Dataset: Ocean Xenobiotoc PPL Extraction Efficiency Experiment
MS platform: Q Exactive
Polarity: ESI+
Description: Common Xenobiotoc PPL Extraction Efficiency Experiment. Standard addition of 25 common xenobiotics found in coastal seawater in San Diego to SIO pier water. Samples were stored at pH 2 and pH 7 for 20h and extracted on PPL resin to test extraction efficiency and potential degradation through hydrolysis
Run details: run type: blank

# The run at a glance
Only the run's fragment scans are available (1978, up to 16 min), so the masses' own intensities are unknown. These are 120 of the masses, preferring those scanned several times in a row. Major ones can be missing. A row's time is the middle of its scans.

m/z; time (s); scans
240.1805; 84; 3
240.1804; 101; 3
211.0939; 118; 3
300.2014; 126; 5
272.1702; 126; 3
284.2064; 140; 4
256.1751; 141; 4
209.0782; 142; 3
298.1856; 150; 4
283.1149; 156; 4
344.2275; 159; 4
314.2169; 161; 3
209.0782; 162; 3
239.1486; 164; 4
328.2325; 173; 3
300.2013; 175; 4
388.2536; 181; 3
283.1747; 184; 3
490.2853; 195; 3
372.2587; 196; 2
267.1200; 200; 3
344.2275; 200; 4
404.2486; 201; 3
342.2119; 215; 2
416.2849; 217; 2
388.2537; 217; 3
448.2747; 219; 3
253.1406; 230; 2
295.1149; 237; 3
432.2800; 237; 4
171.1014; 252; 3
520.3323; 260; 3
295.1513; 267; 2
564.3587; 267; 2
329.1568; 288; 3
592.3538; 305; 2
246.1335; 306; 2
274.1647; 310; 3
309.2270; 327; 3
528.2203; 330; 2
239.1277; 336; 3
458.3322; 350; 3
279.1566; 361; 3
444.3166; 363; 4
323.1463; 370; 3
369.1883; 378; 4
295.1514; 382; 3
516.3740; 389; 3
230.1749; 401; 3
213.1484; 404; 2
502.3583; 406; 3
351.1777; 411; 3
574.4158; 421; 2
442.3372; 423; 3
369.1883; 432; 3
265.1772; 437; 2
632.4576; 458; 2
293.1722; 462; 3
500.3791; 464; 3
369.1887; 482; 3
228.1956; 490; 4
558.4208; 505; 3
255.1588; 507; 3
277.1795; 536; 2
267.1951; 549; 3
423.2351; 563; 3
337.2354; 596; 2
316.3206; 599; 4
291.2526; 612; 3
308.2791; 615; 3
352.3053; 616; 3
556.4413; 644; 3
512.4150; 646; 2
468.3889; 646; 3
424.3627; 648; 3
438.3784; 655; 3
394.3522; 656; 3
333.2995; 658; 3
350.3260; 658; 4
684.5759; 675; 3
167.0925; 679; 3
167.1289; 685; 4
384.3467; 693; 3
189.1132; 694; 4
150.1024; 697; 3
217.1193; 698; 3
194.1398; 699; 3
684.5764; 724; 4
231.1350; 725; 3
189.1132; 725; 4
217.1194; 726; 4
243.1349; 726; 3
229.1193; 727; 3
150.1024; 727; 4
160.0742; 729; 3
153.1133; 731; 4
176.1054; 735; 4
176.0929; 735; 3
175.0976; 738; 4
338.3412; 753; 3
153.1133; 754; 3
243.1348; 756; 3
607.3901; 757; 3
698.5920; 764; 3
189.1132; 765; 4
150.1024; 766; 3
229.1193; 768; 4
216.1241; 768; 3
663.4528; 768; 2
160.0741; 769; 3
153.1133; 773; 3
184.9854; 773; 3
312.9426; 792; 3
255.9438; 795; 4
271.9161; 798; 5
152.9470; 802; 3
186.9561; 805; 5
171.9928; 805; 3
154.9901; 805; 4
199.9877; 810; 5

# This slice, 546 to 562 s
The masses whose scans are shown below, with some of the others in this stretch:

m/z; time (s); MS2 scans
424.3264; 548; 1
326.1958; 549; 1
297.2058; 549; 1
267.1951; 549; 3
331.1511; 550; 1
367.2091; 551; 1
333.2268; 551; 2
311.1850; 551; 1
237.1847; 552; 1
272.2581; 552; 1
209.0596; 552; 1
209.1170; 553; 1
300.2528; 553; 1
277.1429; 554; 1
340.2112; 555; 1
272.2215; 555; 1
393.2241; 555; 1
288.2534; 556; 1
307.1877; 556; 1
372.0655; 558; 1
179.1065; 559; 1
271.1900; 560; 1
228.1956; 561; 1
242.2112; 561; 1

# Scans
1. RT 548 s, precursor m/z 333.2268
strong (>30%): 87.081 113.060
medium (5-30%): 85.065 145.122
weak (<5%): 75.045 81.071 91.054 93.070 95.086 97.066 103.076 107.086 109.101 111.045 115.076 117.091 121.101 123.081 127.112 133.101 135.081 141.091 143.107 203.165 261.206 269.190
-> Ion C17H33O6+, likely [M+H]+ of C17H32O6; structure open.
Fragment ions:
  85.065 C5H9O+
  87.081 C5H11O+
  113.060 C6H9O2+
  141.091 C8H13O2+
  145.122 C8H17O2+
Ranked candidates for C17H32O6 [M+H]+:
  0.09 C=CC(=O)OC(C)COC(C)COC(C)COC(C)COCC
  0.03 C=CC(=O)OCCCOCCCOCCCOCCCOCC (in silico)
  0.88 none of these

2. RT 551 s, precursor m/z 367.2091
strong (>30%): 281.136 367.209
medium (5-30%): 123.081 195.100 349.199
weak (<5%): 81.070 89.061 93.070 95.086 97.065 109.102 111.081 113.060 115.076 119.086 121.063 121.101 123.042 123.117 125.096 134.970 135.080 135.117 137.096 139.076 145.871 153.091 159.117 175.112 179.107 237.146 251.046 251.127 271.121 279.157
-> Ion C18H32NaO6+, likely [M+Na]+ of C18H32O6; structure open.
Fragment ions:
  97.065 C6H9O+
  125.096 C8H13O+
  195.100 C9H16NaO3+
  281.136 C13H22NaO5+ loss of C5H10O
  349.199 C18H30NaO5+ loss of H2O
  367.209 C18H32NaO6+ precursor

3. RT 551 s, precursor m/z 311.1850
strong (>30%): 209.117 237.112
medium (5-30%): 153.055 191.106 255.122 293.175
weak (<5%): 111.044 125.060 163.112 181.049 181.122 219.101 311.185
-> Ion C17H27O5+, likely [M+H]+ of C17H26O5; structure open.
Fragment ions:
  111.044 C6H7O2+
  153.055 C8H9O3+
  181.049 C9H9O4+
  191.106 C12H15O2+
  209.117 C12H17O3+
  237.112 C13H17O4+ loss of C4H10O
  293.175 C17H25O4+ loss of H2O
  311.185 C17H27O5+ precursor

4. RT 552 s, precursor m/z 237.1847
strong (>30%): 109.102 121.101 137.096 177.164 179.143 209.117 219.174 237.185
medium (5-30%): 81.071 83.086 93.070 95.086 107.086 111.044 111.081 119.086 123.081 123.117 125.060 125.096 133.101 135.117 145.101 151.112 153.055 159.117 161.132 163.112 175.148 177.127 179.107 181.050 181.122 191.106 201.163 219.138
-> Composition C15H25O2+; not identified further. Class: Prenol lipids.
Fragment ions:
  81.071 C6H9+
  83.086 C6H11+
  93.070 C7H9+
  95.086 C7H11+
  107.086 C8H11+
  109.102 C8H13+
  111.044 C6H7O2+
  111.081 C7H11O+
  119.086 C9H11+
  121.101 C9H13+
  123.117 C9H15+
  125.060 C7H9O2+
  125.096 C8H13O+
  133.101 C10H13+
  135.117 C10H15+
  137.096 C9H13O+
  151.112 C10H15O+ loss of C5H10O
  159.117 C12H15+
  161.132 C12H17+ loss of C3H8O2
  163.112 C11H15O+ loss of C4H10O
  175.148 C13H19+ loss of C2H6O2
  177.127 C12H17O+ loss of C3H8O
  177.164 C13H21+ loss of C2H4O2
  179.107 C11H15O2+ loss of C4H10
  179.143 C12H19O+ loss of C3H6O
  181.122 C11H17O2+ loss of C4H8
  201.163 C15H21+ loss of 2 H2O
  237.185 C15H25O2+ precursor

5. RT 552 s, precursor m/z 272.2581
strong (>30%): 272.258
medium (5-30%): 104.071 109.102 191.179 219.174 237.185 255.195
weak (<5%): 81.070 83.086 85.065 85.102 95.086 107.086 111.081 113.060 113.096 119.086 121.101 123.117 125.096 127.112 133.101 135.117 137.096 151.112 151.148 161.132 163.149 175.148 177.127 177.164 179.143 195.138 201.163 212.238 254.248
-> Composition C16H34NO2+; not identified further.
Fragment ions:
  83.086 C6H11+
  85.065 C5H9O+
  85.102 C6H13+
  95.086 C7H11+
  104.071 C4H10NO2+
  107.086 C8H11+
  109.102 C8H13+
  111.081 C7H11O+
  113.060 C6H9O2+
  113.096 C7H13O+
  121.101 C9H13+
  123.117 C9H15+
  125.096 C8H13O+
  133.101 C10H13+
  135.117 C10H15+
  137.096 C9H13O+
  177.164 C13H21+
  191.179 C14H23+
  212.238 C14H30N+ loss of C2H4O2
  254.248 C16H32NO+ loss of H2O
  272.258 C16H34NO2+ precursor

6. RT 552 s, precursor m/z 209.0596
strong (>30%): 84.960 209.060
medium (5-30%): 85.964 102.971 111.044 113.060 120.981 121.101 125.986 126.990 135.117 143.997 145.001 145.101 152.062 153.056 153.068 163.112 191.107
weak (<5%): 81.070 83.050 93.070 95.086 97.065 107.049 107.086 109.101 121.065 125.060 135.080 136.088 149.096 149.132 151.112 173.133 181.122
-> Likely calcium adduct ion: CaC8H13N2O2+.

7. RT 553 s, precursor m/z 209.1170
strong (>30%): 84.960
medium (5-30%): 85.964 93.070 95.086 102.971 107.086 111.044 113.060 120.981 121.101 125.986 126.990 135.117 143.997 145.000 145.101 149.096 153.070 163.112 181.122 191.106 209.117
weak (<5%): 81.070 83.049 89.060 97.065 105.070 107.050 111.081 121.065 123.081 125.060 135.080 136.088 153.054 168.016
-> Best ion formula, uncertain: C12H17O3+. A better scan would help confirm this. Much of the strong signal is not assigned to this ion.

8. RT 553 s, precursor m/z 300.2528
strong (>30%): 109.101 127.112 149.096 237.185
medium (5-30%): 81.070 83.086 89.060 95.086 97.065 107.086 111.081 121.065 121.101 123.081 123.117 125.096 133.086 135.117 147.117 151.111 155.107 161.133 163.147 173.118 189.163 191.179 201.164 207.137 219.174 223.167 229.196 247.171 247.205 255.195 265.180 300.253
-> Composition C17H34NO3+; not identified further.
Fragment ions:
  81.070 C6H9+
  83.086 C6H11+
  95.086 C7H11+
  97.065 C6H9O+
  107.086 C8H11+
  109.101 C8H13+
  111.081 C7H11O+
  121.065 C8H9O+
  121.101 C9H13+
  123.117 C9H15+
  125.096 C8H13O+
  127.112 C8H15O+
  135.117 C10H15+
  147.117 C11H15+
  149.096 C10H13O+
  155.107 C9H15O2+
  161.133 C12H17+
  173.118 C9H17O3+
  191.179 C14H23+
  201.164 C15H21+
  219.174 C15H23O+
  229.196 C17H25+
  237.185 C15H25O2+
  255.195 C15H27O3+ loss of C2H7N
  300.253 C17H34NO3+ precursor

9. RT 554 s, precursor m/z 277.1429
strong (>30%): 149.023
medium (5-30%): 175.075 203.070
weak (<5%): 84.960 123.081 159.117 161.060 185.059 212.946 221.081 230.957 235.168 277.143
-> Composition C16H21O4+; not identified further.
Fragment ions:
  149.023 C8H5O3+
  175.075 C11H11O2+
  203.070 C12H11O3+ loss of C4H10O
  277.143 C16H21O4+ precursor

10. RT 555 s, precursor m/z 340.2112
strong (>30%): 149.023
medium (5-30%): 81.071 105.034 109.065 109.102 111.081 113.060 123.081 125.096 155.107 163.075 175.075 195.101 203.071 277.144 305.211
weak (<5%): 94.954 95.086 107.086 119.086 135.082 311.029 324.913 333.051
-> Candidate ion formulas, none certain: C18H30NO5+, score 0.66. If C18H30NO5+: peaks explained: 277.144 C16H21O4+, 195.101 C11H15O3+, 175.075 C11H11O2+, 163.075 C10H11O2+, 155.107 C9H15O2+, 149.023 C8H5O3+, 125.096 C8H13O+, 119.086 C9H11+, 113.060 C6H9O2+, 111.081 C7H11O+, 109.102 C8H13+, 109.065 C7H9O+, 107.086 C8H11+, 105.034 C7H5O+, 95.086 C7H11+, 81.071 C6H9+.

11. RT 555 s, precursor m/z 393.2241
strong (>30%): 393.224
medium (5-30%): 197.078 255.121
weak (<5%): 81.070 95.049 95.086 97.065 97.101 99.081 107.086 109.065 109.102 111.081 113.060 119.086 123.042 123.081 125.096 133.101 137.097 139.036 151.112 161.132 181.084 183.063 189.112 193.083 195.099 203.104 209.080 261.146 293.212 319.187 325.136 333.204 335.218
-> Best ion formula, uncertain: C20H34NaO6+.
Fragment ions:
  81.070 C6H9+
  95.049 C6H7O+
  95.086 C7H11+
  97.065 C6H9O+
  97.101 C7H13+
  99.081 C6H11O+
  107.086 C8H11+
  109.065 C7H9O+
  109.102 C8H13+
  111.081 C7H11O+
  113.060 C6H9O2+
  119.086 C9H11+
  123.042 C5H8NaO2+
  125.096 C8H13O+
  133.101 C10H13+
  137.097 C9H13O+
  139.036 C5H8NaO3+
  151.112 C10H15O+
  161.132 C12H17+
  181.084 C8H14NaO3+
  183.063 C7H12NaO4+
  189.112 C9H17O4+
  193.083 C9H14NaO3+
  195.099 C9H16NaO3+
  197.078 C8H14NaO4+
  203.104 C11H16NaO2+
  209.080 C9H14NaO4+
  255.121 C11H20NaO5+
  261.146 C14H22NaO3+
  293.212 C18H29O3+
  333.204 C18H30NaO4+ loss of C2H4O2
  393.224 C20H34NaO6+ precursor

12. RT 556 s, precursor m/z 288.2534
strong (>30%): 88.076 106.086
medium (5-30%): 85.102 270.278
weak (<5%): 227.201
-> Lauryl diethanolamide, CCCCCCCCCCCC(=O)N(CCO)CCO or a close isomer (C16H33NO3, [M+H]+).
Fragment ions:
  85.102 C6H13+
  88.076 C4H10NO+
  106.086 C4H12NO2+
Ranked candidates for C16H33NO3 [M+H]+:
  0.16 Lauryl diethanolamide, CCCCCCCCCCCC(=O)N(CCO)CCO
  0.84 none of these

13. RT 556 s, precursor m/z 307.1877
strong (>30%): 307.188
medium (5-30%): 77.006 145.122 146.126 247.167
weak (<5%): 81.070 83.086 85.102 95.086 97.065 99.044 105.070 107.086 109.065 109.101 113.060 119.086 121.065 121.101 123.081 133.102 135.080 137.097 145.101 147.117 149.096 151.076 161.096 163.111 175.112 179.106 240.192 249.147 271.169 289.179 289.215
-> Composition C16H28NaO4+; not identified further. This ion alone may not settle the call.
Fragment ions:
  81.070 C6H9+
  83.086 C6H11+
  85.102 C6H13+
  95.086 C7H11+
  97.065 C6H9O+
  99.044 C5H7O2+
  105.070 C8H9+
  107.086 C8H11+
  109.065 C7H9O+
  109.101 C8H13+
  113.060 C6H9O2+
  119.086 C9H11+
  121.065 C8H9O+
  121.101 C9H13+
  133.102 C10H13+
  137.097 C9H13O+
  145.101 C11H13+
  145.122 C8H17O2+
  147.117 C11H15+
  149.096 C10H13O+
  151.076 C9H11O2+
  161.096 C11H13O+
  163.111 C11H15O+
  179.106 C11H15O2+
  247.167 C14H24NaO2+ loss of C2H4O2
  249.147 C13H22NaO3+ loss of C3H6O
  289.179 C16H26NaO3+ loss of H2O
  307.188 C16H28NaO4+ precursor

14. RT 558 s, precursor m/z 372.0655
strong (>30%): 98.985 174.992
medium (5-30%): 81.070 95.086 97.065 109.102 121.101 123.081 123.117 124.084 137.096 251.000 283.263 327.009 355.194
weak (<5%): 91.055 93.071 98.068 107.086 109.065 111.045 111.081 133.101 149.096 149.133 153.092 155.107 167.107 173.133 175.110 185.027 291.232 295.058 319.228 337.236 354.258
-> Best ion formula, uncertain: C11H26Cl3NO4P+.

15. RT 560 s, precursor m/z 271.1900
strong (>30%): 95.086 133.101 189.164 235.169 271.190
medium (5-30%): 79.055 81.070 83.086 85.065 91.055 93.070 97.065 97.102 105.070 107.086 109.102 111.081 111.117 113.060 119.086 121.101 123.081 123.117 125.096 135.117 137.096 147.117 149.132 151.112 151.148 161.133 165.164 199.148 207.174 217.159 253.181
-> Ion C15H27O4+, likely [M+H]+ of C15H26O4; structure open. Class: Fatty Acyls.
Fragment ions:
  79.055 C6H7+
  81.070 C6H9+
  83.086 C6H11+
  85.065 C5H9O+
  91.055 C7H7+
  93.070 C7H9+
  95.086 C7H11+
  97.065 C6H9O+
  97.102 C7H13+
  105.070 C8H9+
  107.086 C8H11+
  109.102 C8H13+
  111.081 C7H11O+
  111.117 C8H15+
  113.060 C6H9O2+
  119.086 C9H11+
  121.101 C9H13+
  123.117 C9H15+
  125.096 C8H13O+
  133.101 C10H13+
  135.117 C10H15+
  137.096 C9H13O+
  147.117 C11H15+
  149.132 C11H17+
  151.112 C10H15O+
  151.148 C11H19+
  161.133 C12H17+
  165.164 C12H21+
  189.164 C14H21+
  199.148 C15H19+
  207.174 C14H23O+ loss of CH2O2 + H2O
  217.159 C15H21O+ loss of 3 H2O
  235.169 C15H23O2+ loss of 2 H2O
  253.181 C15H25O3+ loss of H2O
  271.190 C15H27O4+ precursor

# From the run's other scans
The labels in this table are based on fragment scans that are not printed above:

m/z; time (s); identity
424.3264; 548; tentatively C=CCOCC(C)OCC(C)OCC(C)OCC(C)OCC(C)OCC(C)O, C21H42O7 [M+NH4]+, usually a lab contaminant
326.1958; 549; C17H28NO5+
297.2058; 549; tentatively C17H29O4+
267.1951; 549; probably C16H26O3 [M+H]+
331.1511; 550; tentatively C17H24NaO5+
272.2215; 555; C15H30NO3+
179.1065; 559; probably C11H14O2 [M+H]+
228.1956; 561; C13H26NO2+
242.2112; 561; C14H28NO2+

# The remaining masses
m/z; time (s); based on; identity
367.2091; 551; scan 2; probably C18H32O6 [M+Na]+
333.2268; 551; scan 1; probably C17H32O6 [M+H]+
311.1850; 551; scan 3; probably C17H26O5 [M+H]+
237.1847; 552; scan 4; C15H25O2+
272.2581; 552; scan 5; C16H34NO2+
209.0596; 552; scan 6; probably a calcium adduct ion
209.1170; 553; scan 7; tentatively C12H17O3+ (the spectrum may be mixed)
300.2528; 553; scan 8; C17H34NO3+
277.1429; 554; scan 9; C16H21O4+
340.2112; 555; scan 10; unlabelled
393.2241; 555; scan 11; tentatively C20H34NaO6+
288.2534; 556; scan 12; Lauryl diethanolamide or an isomer, C16H33NO3 [M+H]+, usually a lab contaminant
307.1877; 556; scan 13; probably C16H28NaO4+
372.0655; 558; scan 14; tentatively C11H26Cl3NO4P+
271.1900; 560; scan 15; probably C15H26O4 [M+H]+